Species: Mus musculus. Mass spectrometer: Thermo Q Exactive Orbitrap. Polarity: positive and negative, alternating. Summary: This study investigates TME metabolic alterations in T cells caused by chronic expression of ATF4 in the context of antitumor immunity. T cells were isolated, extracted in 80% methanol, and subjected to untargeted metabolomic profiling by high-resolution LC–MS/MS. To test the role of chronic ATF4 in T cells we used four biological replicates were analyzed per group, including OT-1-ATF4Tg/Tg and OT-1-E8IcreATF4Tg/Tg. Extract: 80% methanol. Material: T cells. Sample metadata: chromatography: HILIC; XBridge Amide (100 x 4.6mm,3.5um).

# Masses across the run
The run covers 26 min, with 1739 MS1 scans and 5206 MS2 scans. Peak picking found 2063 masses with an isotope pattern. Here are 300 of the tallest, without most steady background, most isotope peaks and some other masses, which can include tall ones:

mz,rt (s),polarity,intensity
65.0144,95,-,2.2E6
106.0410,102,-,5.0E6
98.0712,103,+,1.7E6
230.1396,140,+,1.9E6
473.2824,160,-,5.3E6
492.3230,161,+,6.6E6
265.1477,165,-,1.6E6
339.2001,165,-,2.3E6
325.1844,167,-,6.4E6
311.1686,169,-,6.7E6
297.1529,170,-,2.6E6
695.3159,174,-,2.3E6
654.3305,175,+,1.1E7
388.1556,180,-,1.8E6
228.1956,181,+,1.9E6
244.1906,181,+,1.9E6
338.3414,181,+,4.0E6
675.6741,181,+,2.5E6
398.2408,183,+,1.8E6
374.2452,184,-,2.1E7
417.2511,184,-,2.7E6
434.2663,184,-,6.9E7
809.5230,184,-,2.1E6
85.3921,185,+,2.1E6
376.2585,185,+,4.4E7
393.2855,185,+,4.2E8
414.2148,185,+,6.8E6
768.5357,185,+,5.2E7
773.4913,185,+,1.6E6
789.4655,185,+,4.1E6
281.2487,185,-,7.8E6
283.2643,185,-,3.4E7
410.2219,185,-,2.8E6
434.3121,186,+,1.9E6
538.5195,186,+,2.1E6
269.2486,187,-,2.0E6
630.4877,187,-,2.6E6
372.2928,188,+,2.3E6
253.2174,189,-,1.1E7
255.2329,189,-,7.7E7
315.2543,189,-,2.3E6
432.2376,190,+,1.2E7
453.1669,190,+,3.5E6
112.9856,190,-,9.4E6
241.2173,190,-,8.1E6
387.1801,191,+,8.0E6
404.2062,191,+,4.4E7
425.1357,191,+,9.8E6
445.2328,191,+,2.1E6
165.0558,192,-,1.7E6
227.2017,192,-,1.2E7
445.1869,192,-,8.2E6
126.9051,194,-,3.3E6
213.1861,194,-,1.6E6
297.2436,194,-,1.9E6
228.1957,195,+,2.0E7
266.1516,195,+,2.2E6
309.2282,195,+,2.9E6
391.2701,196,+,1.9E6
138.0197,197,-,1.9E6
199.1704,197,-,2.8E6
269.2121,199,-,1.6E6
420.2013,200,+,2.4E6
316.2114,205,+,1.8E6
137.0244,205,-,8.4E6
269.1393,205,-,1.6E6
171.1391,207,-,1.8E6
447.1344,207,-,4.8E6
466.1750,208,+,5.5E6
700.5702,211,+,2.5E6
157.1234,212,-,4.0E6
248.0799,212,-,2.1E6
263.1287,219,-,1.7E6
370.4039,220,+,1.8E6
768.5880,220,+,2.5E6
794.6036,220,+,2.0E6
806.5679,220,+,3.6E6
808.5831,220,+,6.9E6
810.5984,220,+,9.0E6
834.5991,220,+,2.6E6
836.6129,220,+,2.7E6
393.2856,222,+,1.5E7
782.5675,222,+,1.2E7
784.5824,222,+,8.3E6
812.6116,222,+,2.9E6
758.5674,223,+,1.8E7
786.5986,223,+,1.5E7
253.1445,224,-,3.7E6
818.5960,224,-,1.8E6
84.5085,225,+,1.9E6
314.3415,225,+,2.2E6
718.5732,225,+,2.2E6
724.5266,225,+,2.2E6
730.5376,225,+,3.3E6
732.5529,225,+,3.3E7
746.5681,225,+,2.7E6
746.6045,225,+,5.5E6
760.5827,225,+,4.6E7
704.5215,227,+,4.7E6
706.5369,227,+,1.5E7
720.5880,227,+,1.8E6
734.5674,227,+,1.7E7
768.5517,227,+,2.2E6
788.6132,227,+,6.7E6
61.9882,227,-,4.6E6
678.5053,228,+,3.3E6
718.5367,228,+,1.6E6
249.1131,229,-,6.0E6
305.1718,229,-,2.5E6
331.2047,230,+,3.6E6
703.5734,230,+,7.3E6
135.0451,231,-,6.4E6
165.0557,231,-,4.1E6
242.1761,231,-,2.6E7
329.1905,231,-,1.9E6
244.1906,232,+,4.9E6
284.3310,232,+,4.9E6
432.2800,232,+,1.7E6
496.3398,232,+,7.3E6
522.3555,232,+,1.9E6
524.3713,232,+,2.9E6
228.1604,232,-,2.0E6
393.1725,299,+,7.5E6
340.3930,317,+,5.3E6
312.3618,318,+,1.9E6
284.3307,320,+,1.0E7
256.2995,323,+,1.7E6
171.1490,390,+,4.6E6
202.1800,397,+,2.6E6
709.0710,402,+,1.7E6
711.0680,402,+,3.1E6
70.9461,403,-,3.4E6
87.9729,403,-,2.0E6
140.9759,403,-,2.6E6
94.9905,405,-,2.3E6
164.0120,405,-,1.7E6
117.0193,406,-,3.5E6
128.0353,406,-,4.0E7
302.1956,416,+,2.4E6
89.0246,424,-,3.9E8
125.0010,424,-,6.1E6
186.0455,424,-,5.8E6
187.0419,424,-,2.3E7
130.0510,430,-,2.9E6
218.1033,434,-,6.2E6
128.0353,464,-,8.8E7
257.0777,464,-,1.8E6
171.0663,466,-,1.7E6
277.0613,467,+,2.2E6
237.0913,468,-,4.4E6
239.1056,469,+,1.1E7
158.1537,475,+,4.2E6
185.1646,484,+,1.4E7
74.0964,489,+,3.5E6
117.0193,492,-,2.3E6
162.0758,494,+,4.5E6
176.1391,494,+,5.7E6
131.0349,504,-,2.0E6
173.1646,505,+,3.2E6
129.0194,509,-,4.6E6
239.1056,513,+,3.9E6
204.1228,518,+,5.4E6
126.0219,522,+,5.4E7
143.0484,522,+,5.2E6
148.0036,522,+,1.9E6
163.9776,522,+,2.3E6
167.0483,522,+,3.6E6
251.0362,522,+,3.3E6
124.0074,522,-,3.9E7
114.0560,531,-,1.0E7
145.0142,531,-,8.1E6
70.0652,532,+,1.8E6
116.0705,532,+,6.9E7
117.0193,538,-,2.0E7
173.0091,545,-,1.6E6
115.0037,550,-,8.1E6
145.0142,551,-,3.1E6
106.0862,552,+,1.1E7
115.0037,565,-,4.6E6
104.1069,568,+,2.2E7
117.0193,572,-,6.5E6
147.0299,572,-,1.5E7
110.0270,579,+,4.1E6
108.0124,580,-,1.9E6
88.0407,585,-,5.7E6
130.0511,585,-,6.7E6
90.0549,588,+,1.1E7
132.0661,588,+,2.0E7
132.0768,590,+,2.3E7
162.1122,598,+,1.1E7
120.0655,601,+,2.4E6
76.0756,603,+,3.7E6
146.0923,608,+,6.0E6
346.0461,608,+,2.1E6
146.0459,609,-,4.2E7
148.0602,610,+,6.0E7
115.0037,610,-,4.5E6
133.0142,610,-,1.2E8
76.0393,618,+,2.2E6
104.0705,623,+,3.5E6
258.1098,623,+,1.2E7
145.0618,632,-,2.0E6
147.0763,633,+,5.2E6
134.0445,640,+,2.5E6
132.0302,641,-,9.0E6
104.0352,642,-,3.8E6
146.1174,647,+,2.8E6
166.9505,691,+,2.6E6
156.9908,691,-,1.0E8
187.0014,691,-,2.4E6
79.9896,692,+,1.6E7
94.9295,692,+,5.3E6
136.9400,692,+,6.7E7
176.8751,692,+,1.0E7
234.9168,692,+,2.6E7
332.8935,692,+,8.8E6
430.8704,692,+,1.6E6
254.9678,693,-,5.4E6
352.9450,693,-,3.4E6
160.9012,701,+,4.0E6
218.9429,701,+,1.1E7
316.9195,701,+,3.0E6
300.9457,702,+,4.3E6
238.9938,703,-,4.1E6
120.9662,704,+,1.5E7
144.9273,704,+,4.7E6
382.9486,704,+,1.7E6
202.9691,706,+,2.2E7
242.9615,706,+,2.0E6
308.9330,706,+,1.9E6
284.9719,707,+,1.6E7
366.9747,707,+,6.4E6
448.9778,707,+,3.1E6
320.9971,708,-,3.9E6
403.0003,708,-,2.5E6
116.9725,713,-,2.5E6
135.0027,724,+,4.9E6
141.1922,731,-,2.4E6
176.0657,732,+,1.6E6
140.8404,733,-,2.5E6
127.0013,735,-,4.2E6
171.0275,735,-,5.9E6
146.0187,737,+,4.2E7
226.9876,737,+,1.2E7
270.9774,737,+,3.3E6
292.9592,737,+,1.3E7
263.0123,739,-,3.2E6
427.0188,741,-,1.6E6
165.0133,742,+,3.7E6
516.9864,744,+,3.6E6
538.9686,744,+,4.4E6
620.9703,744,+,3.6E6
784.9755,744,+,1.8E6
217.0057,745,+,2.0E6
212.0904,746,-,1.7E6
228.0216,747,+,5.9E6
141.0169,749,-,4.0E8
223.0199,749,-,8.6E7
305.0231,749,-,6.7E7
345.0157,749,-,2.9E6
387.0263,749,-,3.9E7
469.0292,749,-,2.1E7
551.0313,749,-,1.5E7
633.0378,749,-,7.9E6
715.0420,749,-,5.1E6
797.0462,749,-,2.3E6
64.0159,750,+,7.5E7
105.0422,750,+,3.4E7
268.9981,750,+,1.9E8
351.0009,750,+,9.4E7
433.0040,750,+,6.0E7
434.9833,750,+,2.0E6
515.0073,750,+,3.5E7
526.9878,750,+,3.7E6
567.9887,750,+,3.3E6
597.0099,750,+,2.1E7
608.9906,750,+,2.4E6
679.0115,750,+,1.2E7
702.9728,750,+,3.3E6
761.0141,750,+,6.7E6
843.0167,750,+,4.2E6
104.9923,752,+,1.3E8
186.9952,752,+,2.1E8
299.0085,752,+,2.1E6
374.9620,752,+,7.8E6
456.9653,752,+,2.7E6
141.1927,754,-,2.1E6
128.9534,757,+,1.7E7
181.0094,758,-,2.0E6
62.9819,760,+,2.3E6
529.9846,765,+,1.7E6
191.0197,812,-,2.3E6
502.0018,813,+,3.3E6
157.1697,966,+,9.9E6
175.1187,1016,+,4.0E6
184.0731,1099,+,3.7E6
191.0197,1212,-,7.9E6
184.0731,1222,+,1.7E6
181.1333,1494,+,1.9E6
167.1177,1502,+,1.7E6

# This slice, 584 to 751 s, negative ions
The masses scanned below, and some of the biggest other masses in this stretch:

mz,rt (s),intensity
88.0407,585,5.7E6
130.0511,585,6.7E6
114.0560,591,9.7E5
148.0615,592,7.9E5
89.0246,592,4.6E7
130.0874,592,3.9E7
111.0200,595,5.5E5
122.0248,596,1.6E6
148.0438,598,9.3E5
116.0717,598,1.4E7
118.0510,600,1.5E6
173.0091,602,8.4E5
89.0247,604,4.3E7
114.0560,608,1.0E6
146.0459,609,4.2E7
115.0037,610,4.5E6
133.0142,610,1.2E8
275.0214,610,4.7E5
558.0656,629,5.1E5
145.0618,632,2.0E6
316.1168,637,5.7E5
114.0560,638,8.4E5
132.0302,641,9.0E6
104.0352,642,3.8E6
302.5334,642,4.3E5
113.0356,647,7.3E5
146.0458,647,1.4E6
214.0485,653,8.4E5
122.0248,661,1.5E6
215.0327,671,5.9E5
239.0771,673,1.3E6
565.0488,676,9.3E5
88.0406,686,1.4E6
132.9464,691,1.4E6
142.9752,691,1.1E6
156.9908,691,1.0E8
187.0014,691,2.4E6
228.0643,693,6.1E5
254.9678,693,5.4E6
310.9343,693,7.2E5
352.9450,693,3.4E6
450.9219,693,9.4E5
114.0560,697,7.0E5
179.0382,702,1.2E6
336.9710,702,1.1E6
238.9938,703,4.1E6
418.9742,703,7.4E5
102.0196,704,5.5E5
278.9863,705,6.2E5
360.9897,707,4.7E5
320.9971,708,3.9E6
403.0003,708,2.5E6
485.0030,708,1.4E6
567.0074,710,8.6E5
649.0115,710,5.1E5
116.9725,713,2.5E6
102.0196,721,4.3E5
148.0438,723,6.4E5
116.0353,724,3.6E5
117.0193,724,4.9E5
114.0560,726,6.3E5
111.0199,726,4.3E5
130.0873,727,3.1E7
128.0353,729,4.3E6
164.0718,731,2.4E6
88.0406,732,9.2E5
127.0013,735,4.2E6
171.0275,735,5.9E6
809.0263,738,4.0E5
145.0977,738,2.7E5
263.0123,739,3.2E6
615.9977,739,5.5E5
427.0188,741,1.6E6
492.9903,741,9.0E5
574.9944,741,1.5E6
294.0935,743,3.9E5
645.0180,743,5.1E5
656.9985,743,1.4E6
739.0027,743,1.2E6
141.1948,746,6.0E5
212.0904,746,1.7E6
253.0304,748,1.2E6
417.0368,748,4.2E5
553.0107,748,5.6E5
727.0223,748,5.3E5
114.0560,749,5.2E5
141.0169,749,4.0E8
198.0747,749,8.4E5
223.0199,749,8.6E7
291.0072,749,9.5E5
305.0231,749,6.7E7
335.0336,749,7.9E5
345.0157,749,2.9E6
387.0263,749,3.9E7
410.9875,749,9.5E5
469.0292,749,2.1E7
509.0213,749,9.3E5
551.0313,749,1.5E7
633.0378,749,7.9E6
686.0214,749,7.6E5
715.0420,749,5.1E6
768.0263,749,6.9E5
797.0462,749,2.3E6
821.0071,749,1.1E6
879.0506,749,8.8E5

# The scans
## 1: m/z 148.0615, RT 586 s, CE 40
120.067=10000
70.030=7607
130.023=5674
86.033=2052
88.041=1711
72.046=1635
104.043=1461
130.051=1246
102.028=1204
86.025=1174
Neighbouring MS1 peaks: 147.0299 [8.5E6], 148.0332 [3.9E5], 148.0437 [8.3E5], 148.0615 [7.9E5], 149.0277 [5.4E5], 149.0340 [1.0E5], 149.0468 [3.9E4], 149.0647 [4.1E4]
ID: The ion is C5H10NO4-. Estimated probability 0.98.
Annotated peaks: 70.030 = C3H4NO- (loss of C2H6O3); 72.046 = C3H6NO- (loss of C2H4O3); 86.025 = C3H4NO2- (loss of C2H6O2); 88.041 = C3H6NO2- (loss of C2H4O2); 120.067 = C4H10NO3- (loss of CO); 130.051 = C5H8NO3- (loss of H2O)

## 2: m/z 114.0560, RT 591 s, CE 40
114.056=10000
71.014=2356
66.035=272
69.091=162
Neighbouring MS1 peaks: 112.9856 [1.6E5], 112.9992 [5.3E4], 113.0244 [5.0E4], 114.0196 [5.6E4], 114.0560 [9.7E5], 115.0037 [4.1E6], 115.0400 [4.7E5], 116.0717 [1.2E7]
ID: Likely formula C5H9NO2 ([M-H]-, ion C5H8NO2-). Estimated probability 0.89.
Annotated peaks: 66.035 = C4H4N- (loss of CH4O2); 71.014 = C3H3O2- (loss of C2H5N); 114.056 = precursor

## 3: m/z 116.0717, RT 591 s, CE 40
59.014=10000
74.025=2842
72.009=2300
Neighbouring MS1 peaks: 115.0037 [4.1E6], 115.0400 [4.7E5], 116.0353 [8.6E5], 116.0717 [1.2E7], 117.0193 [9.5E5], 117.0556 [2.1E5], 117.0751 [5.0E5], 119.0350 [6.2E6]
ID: The ion is C5H10NO2-. Estimated probability 1.00. Likely class: Carboxylic acids and derivatives.
Annotated peaks: 59.014 = C2H3O2- (loss of C3H7N); 72.009 = C2H2NO2- (loss of C3H8); 74.025 = C2H4NO2- (loss of C3H6)

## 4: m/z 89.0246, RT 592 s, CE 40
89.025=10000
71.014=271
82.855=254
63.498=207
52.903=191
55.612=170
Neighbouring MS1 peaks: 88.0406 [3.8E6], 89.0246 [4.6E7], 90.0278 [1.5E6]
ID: Tentative composition C3H5O3-. May be an in-source fragment.

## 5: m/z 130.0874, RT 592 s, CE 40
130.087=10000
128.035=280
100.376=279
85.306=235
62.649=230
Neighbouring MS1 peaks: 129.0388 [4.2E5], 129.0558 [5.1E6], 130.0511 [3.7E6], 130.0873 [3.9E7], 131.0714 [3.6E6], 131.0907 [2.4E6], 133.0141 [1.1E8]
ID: The ion is C6H12NO2-. This scan alone may not settle the call.

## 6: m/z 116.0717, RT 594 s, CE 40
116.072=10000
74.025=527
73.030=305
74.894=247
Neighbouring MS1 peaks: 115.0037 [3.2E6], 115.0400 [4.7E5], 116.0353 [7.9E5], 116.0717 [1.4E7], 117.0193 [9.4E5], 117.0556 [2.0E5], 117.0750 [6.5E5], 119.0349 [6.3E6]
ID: The ion is C5H10NO2-. Estimated probability 0.99.
Annotated peaks: 73.030 = C3H5O2- (loss of C2H5N); 74.025 = C2H4NO2- (loss of C3H6); 116.072 = precursor

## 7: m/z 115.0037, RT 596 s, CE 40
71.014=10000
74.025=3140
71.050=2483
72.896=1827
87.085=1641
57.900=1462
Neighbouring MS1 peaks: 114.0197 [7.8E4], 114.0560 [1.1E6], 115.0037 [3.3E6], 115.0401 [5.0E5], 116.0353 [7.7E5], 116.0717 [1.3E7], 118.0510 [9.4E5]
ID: [M-H]- of C4H4O4; a weak lead is Fumaric acid, O=C(O)C=CC(=O)O or something close to it.

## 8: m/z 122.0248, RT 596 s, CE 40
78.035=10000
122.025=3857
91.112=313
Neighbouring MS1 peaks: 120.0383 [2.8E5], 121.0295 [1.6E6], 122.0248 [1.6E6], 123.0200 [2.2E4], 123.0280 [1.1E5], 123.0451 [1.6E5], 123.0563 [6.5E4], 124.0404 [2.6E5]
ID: Likely formula C6H5NO2 ([M-H]-, ion C6H4NO2-). This scan alone may not settle the call. Estimated probability 0.92.
Annotated peaks: 78.035 = C5H4N- (loss of CO2); 122.025 = precursor
Ranked candidates for C6H5NO2 [M-H]-: nicotinic acid, O=C(O)c1cccnc1 (47%); Isonicotinic acid, O=C(O)c1ccncc1 (7%); not listed (46%)

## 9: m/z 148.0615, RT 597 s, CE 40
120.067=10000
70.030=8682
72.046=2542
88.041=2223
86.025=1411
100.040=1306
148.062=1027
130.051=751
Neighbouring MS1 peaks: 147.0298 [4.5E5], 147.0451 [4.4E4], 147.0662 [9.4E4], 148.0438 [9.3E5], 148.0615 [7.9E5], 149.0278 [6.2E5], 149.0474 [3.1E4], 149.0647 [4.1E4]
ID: The ion is C5H10NO4-. Estimated probability 1.00.
Annotated peaks: 70.030 = C3H4NO- (loss of C2H6O3); 72.046 = C3H6NO- (loss of C2H4O3); 86.025 = C3H4NO2- (loss of C2H6O2); 88.041 = C3H6NO2- (loss of C2H4O2); 100.040 = C4H6NO2- (loss of CH4O2); 120.067 = C4H10NO3- (loss of CO); 130.051 = C5H8NO3- (loss of H2O); 148.062 = precursor

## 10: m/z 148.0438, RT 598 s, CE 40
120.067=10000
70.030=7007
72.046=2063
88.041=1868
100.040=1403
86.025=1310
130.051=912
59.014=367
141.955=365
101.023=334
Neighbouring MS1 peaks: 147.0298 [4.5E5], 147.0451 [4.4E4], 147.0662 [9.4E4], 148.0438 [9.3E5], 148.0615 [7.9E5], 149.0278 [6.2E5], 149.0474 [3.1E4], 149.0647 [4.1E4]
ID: The ion is C5H10NO2S-. Estimated probability 0.94. Likely class: Carboxylic acids and derivatives.
Annotated peaks: 70.030 = C3H4NO- (loss of C2H6OS); 72.046 = C3H6NO- (loss of C2H4OS); 86.025 = C3H4NO2- (loss of C2H6S); 88.041 = C3H6NO2- (loss of C2H4S); 100.040 = C4H6NO2- (loss of CH4S)

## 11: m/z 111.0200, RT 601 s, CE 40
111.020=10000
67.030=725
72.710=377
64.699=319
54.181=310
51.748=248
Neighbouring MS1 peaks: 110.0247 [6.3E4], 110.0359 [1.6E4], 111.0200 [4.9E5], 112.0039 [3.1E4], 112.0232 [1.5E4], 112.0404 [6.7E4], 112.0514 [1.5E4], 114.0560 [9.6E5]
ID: The ion is C4H3N2O2-. This scan alone may not settle the call.

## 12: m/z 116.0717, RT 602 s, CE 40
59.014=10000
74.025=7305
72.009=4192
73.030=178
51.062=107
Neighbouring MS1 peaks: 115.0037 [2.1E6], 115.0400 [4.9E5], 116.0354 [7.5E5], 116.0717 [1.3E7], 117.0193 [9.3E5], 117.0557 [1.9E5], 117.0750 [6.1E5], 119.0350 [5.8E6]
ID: The ion is C5H10NO2-. Estimated probability 1.00. Likely class: Carboxylic acids and derivatives.
Annotated peaks: 59.014 = C2H3O2- (loss of C3H7N); 72.009 = C2H2NO2- (loss of C3H8); 74.025 = C2H4NO2- (loss of C3H6)

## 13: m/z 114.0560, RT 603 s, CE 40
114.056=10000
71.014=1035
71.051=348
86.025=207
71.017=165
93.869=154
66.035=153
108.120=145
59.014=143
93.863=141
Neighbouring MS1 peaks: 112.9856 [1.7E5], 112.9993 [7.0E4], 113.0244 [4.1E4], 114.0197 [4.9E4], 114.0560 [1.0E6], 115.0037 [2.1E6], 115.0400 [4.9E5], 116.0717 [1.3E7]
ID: Likely formula C5H9NO2 ([M-H]-, ion C5H8NO2-). Estimated probability 0.92.
Annotated peaks: 59.014 = C2H3O2- (loss of C3H5N); 66.035 = C4H4N- (loss of CH4O2); 71.014 = C3H3O2- (loss of C2H5N); 71.051 = C4H7O- (loss of HNCO); 86.025 = C3H4NO2- (loss of C2H4); 114.056 = precursor
Ranked candidates for C5H9NO2 [M-H]-: 3-aminocyclobutane-1-carboxylic acid, NC1CC(C(=O)O)C1 (10%); 4-methylazetidine-2-carboxylic acid, CC1CC(C(=O)O)N1 (5%); not listed (85%)

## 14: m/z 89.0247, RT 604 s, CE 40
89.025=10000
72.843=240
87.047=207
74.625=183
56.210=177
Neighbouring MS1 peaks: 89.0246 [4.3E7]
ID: Tentative composition C3H5O3-. May be an in-source fragment.

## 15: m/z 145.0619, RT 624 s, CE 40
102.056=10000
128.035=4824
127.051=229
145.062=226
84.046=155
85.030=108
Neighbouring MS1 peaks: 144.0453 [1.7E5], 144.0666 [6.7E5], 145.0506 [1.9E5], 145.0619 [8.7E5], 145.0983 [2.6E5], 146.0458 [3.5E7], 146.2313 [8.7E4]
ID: Likely Glutamine, NC(=O)CCC(N)C(=O)O (C5H10N2O3, [M-H]-). Estimated probability 0.83. Likely class: Carboxylic acids and derivatives.
Annotated peaks: 102.056 = C4H8NO2- (loss of HNCO); 128.035 = C5H6NO3- (loss of NH3); 145.062 = precursor
Ranked candidates for C5H10N2O3 [M-H]-: Glutamine, NC(=O)CCC(N)C(=O)O (83%); not listed (17%)

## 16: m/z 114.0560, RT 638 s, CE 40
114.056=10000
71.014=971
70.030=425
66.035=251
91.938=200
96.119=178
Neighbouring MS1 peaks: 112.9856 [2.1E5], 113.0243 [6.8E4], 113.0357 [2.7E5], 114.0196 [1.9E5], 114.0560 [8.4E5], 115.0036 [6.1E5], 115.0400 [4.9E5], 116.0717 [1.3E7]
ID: Likely formula C5H9NO2 ([M-H]-, ion C5H8NO2-). Estimated probability 0.89.
Annotated peaks: 66.035 = C4H4N- (loss of CH4O2); 70.030 = C3H4NO- (loss of C2H4O); 71.014 = C3H3O2- (loss of C2H5N); 114.056 = precursor

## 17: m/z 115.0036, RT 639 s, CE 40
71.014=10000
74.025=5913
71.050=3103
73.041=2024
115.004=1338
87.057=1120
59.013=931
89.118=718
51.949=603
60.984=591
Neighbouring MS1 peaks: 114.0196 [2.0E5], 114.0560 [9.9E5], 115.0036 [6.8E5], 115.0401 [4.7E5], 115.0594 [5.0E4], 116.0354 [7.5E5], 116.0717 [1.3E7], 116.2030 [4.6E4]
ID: Tentatively Fumaric acid, O=C(O)C=CC(=O)O (C4H4O4, [M-H]-).

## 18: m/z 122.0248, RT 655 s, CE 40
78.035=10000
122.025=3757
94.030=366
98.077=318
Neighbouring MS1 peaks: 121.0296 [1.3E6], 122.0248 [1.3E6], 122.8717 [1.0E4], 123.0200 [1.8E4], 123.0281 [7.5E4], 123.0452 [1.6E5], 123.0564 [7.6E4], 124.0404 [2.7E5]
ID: Likely formula C6H5NO2 ([M-H]-, ion C6H4NO2-). Estimated probability 0.78.
Annotated peaks: 78.035 = C5H4N- (loss of CO2); 122.025 = precursor
Ranked candidates for C6H5NO2 [M-H]-: nicotinic acid, O=C(O)c1cccnc1 (36%); Isonicotinic acid, O=C(O)c1ccncc1 (3%); not listed (61%)

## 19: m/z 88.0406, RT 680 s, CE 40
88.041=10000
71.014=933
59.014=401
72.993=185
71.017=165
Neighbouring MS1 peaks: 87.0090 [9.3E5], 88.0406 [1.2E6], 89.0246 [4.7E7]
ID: Tentative composition C3H6NO2-. Estimated probability 0.78.
Annotated peaks: 59.014 = C2H3O2- (loss of CH3N); 71.014 = C3H3O2- (loss of NH3); 88.041 = precursor

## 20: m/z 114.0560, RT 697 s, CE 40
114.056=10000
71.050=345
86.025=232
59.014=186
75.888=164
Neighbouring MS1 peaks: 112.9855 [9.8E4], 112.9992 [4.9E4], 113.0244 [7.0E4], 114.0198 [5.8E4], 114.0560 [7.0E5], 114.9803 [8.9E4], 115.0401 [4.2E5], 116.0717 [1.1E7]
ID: Likely formula C5H9NO2 ([M-H]-, ion C5H8NO2-). Estimated probability 0.89.
Annotated peaks: 59.014 = C2H3O2- (loss of C3H5N); 71.050 = C4H7O- (loss of HNCO); 86.025 = C3H4NO2- (loss of C2H4); 114.056 = precursor

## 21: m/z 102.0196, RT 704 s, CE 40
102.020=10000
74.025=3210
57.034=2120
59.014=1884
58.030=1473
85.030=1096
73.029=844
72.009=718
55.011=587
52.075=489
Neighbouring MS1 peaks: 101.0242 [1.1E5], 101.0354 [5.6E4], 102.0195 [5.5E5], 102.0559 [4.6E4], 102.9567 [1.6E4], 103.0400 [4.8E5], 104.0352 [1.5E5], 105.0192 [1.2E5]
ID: Tentatively N-formylglycine, O=CNCC(=O)O (C3H5NO3, [M-H]-). Estimated probability 0.70. Likely class: Carboxylic acids and derivatives.
Annotated peaks: 58.030 = C2H4NO- (loss of CO2); 59.014 = C2H3O2- (loss of HNCO); 72.009 = C2H2NO2- (loss of CH2O); 74.025 = C2H4NO2- (loss of CO); 102.020 = precursor
Ranked candidates for C3H5NO3 [M-H]-: N-formylglycine, O=CNCC(=O)O (70%); not listed (30%)

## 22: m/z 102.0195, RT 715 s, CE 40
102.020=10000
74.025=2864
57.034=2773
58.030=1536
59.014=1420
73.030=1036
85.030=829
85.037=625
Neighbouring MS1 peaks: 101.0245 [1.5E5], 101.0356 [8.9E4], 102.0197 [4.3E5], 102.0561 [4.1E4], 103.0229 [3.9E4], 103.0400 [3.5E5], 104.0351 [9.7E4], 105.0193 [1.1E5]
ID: Tentatively N-formylglycine, O=CNCC(=O)O (C3H5NO3, [M-H]-). Estimated probability 0.70.
Annotated peaks: 58.030 = C2H4NO- (loss of CO2); 59.014 = C2H3O2- (loss of HNCO); 74.025 = C2H4NO2- (loss of CO); 102.020 = precursor
Ranked candidates for C3H5NO3 [M-H]-: N-formylglycine, O=CNCC(=O)O (70%); not listed (30%)

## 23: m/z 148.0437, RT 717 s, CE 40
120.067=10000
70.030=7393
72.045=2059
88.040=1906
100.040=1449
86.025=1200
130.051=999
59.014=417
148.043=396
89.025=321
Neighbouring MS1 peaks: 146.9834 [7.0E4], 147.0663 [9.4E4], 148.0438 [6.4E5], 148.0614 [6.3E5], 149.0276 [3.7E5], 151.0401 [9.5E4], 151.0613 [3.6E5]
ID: The ion is C5H10NO2S-. Estimated probability 0.94. Likely class: Carboxylic acids and derivatives.
Annotated peaks: 59.014 = C2H3O2- (loss of C3H7NS); 70.030 = C3H4NO- (loss of C2H6OS); 72.045 = C3H6NO- (loss of C2H4OS); 86.025 = C3H4NO2- (loss of C2H6S); 88.040 = C3H6NO2- (loss of C2H4S); 100.040 = C4H6NO2- (loss of CH4S); 148.043 = precursor

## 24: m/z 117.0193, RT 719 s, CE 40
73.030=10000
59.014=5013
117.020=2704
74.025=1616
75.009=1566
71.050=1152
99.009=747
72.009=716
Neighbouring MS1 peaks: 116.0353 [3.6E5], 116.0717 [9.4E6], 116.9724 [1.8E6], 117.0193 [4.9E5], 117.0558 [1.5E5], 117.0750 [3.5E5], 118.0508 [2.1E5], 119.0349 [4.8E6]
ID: Tentatively Succinic acid, O=C(O)CCC(=O)O (C4H6O4, [M-H]-). Estimated probability 0.56. The spectrum may be mixed.
Annotated peaks: 59.014 = C2H3O2- (loss of C2H2O2); 73.030 = C3H5O2- (loss of CO2); 75.009 = C2H3O3- (loss of C2H2O); 99.009 = C4H3O3- (loss of H2O); 117.020 = precursor
Ranked candidates for C4H6O4 [M-H]-: Succinic acid, O=C(O)CCC(=O)O (56%); not listed (44%)

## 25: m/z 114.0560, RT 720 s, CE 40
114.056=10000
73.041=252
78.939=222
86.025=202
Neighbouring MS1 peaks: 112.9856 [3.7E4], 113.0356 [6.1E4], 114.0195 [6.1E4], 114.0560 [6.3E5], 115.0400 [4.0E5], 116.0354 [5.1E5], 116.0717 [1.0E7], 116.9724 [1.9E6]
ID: Likely formula C5H9NO2 ([M-H]-, ion C5H8NO2-).

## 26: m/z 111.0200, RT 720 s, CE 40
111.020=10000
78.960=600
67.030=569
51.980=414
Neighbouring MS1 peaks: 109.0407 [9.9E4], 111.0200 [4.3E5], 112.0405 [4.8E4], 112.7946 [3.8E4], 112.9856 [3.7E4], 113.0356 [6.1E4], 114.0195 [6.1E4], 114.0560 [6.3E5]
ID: The ion is C4H3N2O2-.

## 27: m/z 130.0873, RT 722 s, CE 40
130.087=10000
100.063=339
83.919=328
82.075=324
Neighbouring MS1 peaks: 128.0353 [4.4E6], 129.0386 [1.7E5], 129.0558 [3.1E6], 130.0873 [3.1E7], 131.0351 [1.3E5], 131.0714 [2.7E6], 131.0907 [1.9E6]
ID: Tentative composition C6H12NO2-.

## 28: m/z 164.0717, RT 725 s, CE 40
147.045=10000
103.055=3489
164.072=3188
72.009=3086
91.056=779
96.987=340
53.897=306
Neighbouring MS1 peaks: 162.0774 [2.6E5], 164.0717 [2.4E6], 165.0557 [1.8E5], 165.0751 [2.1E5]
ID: Likely Phenylalanine, NC(Cc1ccccc1)C(=O)O (C9H11NO2, [M-H]-). Estimated probability 0.74.
Annotated peaks: 72.009 = C2H2NO2- (loss of C7H8); 91.056 = C7H7- (loss of C2H3NO2); 103.055 = C8H7- (loss of CH3NO2); 147.045 = C9H7O2- (loss of NH3); 164.072 = precursor
Ranked candidates for C9H11NO2 [M-H]-: Phenylalanine, NC(Cc1ccccc1)C(=O)O (74%); not listed (26%)

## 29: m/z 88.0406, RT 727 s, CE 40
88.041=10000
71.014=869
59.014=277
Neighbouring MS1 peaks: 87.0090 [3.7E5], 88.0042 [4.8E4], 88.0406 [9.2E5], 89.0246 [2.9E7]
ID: [M-H]- of C3H7NO2; a weak lead is Alanine, CC(N)C(=O)O or something close to it. Estimated probability 0.53. Likely class: Carboxylic acids and derivatives.
Annotated peaks: 59.014 = C2H3O2- (loss of CH3N); 71.014 = C3H3O2- (loss of NH3); 88.041 = precursor
Ranked candidates for C3H7NO2 [M-H]-: Alanine, CC(N)C(=O)O (41%); beta-Alanine, NCCC(=O)O (6%); not listed (53%)

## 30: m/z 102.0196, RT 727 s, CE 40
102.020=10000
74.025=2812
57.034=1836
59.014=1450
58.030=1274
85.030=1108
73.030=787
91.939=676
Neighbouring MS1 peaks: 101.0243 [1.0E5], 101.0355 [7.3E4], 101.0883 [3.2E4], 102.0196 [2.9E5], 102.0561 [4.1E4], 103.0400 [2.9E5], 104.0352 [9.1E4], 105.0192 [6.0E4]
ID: Tentatively N-formylglycine, O=CNCC(=O)O (C3H5NO3, [M-H]-). Estimated probability 0.70.
Annotated peaks: 58.030 = C2H4NO- (loss of CO2); 59.014 = C2H3O2- (loss of HNCO); 74.025 = C2H4NO2- (loss of CO); 102.020 = precursor
Ranked candidates for C3H5NO3 [M-H]-: N-formylglycine, O=CNCC(=O)O (70%); not listed (30%)

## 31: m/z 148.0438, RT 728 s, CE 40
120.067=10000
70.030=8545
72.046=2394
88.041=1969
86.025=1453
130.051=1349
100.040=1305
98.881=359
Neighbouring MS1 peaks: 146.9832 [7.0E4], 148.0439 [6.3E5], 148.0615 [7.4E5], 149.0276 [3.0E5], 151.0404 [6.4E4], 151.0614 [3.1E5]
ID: The ion is C5H10NO2S-. Estimated probability 0.94. Likely class: Carboxylic acids and derivatives. The spectrum may be mixed.
Annotated peaks: 70.030 = C3H4NO- (loss of C2H6OS); 72.046 = C3H6NO- (loss of C2H4OS); 86.025 = C3H4NO2- (loss of C2H6S); 88.041 = C3H6NO2- (loss of C2H4S); 100.040 = C4H6NO2- (loss of CH4S)

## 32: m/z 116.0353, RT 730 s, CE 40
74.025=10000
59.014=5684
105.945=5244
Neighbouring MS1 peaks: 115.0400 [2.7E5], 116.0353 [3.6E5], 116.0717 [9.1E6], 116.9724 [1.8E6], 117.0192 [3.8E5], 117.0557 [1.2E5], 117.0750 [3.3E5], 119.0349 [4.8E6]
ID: Likely formula C4H7NO3 ([M-H]-, ion C4H6NO3-). Estimated probability 0.84. The spectrum may be mixed.
Annotated peaks: 59.014 = C2H3O2- (loss of C2H3NO); 74.025 = C2H4NO2- (loss of C2H2O)

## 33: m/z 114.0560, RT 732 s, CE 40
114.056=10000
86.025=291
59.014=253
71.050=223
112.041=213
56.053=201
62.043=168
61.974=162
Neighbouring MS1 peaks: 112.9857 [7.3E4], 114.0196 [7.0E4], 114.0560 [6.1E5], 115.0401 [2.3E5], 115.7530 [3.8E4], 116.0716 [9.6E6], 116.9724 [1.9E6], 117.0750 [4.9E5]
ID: Likely formula C5H9NO2 ([M-H]-, ion C5H8NO2-). Estimated probability 0.89.
Annotated peaks: 59.014 = C2H3O2- (loss of C3H5N); 71.050 = C4H7O- (loss of HNCO); 86.025 = C3H4NO2- (loss of C2H4); 114.056 = precursor
Ranked candidates for C5H9NO2 [M-H]-: 2-formylbutanamide, CCC(C=O)C(N)=O (12%); not listed (88%)

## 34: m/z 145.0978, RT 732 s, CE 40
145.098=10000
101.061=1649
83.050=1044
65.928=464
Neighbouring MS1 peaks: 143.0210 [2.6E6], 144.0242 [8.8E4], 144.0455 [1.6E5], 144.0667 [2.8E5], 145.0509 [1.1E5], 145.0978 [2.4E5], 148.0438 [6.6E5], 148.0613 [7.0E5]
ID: Likely formula C6H14N2O2 ([M-H]-, ion C6H13N2O2-). This scan alone may not settle the call. Estimated probability 0.82.
Annotated peaks: 83.050 = C5H7O- (loss of CH6N2O); 101.061 = C5H9O2- (loss of CH4N2); 145.098 = precursor
Ranked candidates for C6H14N2O2 [M-H]-: 2-(hydrazinylmethyl)pentanoic acid, CCCC(CNN)C(=O)O (8%); 2-(hydrazinylmethyl)-3-methylbutanoic acid, CC(C)C(CNN)C(=O)O (3%); not listed (89%)

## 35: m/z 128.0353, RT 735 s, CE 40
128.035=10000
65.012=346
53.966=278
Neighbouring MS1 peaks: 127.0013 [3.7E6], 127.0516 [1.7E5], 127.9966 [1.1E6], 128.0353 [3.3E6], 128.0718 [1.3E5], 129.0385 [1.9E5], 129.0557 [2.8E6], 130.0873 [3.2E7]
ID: Tentative composition C5H6NO3-. This scan alone may not settle the call. Estimated probability 0.89.

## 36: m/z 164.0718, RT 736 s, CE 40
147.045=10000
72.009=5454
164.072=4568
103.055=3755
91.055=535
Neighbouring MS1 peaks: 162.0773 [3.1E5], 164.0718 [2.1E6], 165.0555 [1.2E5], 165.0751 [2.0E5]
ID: Likely Phenylalanine, NC(Cc1ccccc1)C(=O)O (C9H11NO2, [M-H]-). Estimated probability 0.74. Likely class: Carboxylic acids and derivatives.
Annotated peaks: 72.009 = C2H2NO2- (loss of C7H8); 91.055 = C7H7- (loss of C2H3NO2); 103.055 = C8H7- (loss of CH3NO2); 147.045 = C9H7O2- (loss of NH3); 164.072 = precursor
Ranked candidates for C9H11NO2 [M-H]-: Phenylalanine, NC(Cc1ccccc1)C(=O)O (74%); not listed (26%)

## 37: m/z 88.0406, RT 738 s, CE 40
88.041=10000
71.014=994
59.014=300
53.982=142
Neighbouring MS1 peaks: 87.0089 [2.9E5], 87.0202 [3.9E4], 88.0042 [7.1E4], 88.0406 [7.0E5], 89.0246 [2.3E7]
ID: [M-H]- of C3H7NO2; a weak lead is beta-Alanine, NCCC(=O)O or something close to it. Estimated probability 0.57.
Annotated peaks: 59.014 = C2H3O2- (loss of CH3N); 71.014 = C3H3O2- (loss of NH3); 88.041 = precursor
Ranked candidates for C3H7NO2 [M-H]-: beta-Alanine, NCCC(=O)O (42%); Alanine, CC(N)C(=O)O (34%); Lactamide, CC(O)C(N)=O (5%); not listed (19%)

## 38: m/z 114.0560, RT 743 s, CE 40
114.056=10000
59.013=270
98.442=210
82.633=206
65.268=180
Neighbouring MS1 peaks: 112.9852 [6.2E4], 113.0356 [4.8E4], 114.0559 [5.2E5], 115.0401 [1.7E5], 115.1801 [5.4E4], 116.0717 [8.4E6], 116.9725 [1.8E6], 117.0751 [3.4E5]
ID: The ion is C5H8NO2-. This scan alone may not settle the call.

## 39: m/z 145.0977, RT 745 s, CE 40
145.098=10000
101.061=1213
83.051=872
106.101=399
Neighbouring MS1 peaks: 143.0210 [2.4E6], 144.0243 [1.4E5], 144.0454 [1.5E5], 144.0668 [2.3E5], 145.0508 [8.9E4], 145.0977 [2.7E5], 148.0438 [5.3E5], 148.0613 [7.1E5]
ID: Likely formula C6H14N2O2 ([M-H]-, ion C6H13N2O2-). This scan alone may not settle the call. Estimated probability 0.82.
Annotated peaks: 83.051 = C5H7O- (loss of CH6N2O); 101.061 = C5H9O2- (loss of CH4N2); 145.098 = precursor

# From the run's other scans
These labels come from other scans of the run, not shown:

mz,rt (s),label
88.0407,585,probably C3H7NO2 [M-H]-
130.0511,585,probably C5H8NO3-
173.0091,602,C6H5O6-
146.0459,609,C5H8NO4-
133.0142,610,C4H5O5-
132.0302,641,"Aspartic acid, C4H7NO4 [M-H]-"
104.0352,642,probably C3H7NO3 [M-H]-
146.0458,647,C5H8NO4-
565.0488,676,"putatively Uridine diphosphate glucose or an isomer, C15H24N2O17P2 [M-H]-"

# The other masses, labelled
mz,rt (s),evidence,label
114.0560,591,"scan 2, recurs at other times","probably C5H9NO2 [M-H]- (perhaps background, or a peak's tail)"
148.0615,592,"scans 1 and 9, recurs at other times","C5H10NO4- (perhaps background, or a peak's tail)"
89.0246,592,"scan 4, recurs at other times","tentatively C3H5O3- (perhaps background, or a peak's tail)"
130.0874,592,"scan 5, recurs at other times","probably C6H12NO2- (perhaps background, or a peak's tail)"
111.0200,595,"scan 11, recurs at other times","probably C4H3N2O2- (perhaps background, or a peak's tail)"
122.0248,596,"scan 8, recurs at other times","probably C6H5NO2 [M-H]- (perhaps background, or a peak's tail)"
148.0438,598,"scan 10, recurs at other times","C5H10NO2S- (perhaps background, or a peak's tail)"
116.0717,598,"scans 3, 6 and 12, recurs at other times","C5H10NO2- (perhaps background, or a peak's tail)"
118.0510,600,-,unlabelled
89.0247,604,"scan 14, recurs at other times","tentatively C3H5O3- (perhaps background, or a peak's tail)"
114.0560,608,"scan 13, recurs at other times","probably C5H9NO2 [M-H]- (perhaps background, or a peak's tail)"
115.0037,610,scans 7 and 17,"tentatively Fumaric acid or an isomer, C4H4O4 [M-H]-"
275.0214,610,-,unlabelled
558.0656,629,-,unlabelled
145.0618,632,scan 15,"likely Glutamine, C5H10N2O3 [M-H]-"
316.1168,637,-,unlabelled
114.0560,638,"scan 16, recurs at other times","probably C5H9NO2 [M-H]- (perhaps background, or a peak's tail)"
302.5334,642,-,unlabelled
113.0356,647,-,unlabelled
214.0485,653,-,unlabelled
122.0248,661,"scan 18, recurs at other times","probably C6H5NO2 [M-H]- (perhaps background, or a peak's tail)"
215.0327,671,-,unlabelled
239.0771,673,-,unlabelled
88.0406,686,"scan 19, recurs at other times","tentatively C3H6NO2- (perhaps background, or a peak's tail)"
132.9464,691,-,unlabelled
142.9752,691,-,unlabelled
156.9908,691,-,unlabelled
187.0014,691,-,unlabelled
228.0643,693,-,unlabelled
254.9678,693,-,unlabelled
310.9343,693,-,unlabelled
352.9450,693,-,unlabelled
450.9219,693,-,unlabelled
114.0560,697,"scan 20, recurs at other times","probably C5H9NO2 [M-H]- (perhaps background, or a peak's tail)"
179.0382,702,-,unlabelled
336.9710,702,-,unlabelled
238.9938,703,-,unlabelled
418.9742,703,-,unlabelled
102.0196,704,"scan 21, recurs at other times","tentatively N-formylglycine, C3H5NO3 [M-H]- (perhaps background, or a peak's tail)"
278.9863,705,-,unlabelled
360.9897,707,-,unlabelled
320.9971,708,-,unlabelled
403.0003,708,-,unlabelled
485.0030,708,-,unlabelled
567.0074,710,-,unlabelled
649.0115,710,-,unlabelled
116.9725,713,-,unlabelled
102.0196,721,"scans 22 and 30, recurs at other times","tentatively N-formylglycine, C3H5NO3 [M-H]- (perhaps background, or a peak's tail)"
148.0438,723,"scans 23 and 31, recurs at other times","C5H10NO2S- (perhaps background, or a peak's tail)"
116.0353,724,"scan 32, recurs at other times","probably C4H7NO3 [M-H]- (the spectrum may be mixed) (perhaps background, or a peak's tail)"
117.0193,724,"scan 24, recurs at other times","tentatively Succinic acid, C4H6O4 [M-H]- (the spectrum may be mixed) (perhaps background, or a peak's tail)"
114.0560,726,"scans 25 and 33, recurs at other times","probably C5H9NO2 [M-H]- (perhaps background, or a peak's tail)"
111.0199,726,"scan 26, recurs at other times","probably C4H3N2O2- (perhaps background, or a peak's tail)"
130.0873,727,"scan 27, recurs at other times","tentatively C6H12NO2- (perhaps background, or a peak's tail)"
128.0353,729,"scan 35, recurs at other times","tentatively C5H6NO3- (perhaps background, or a peak's tail)"
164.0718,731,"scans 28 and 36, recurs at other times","likely Phenylalanine, C9H11NO2 [M-H]- (perhaps background, or a peak's tail)"
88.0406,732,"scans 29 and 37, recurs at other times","tentatively Alanine or an isomer, C3H7NO2 [M-H]- (perhaps background, or a peak's tail)"
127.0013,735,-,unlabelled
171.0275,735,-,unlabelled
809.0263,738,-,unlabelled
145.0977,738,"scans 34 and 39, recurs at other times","probably C6H14N2O2 [M-H]- (perhaps background, or a peak's tail)"
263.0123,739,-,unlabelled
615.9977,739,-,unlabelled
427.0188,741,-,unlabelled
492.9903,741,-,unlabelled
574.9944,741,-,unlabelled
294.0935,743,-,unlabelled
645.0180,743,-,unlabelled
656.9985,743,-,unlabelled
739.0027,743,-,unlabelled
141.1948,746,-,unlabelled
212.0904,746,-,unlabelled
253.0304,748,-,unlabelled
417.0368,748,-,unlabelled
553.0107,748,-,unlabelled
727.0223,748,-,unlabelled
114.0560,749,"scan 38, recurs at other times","probably C5H8NO2- (perhaps background, or a peak's tail)"
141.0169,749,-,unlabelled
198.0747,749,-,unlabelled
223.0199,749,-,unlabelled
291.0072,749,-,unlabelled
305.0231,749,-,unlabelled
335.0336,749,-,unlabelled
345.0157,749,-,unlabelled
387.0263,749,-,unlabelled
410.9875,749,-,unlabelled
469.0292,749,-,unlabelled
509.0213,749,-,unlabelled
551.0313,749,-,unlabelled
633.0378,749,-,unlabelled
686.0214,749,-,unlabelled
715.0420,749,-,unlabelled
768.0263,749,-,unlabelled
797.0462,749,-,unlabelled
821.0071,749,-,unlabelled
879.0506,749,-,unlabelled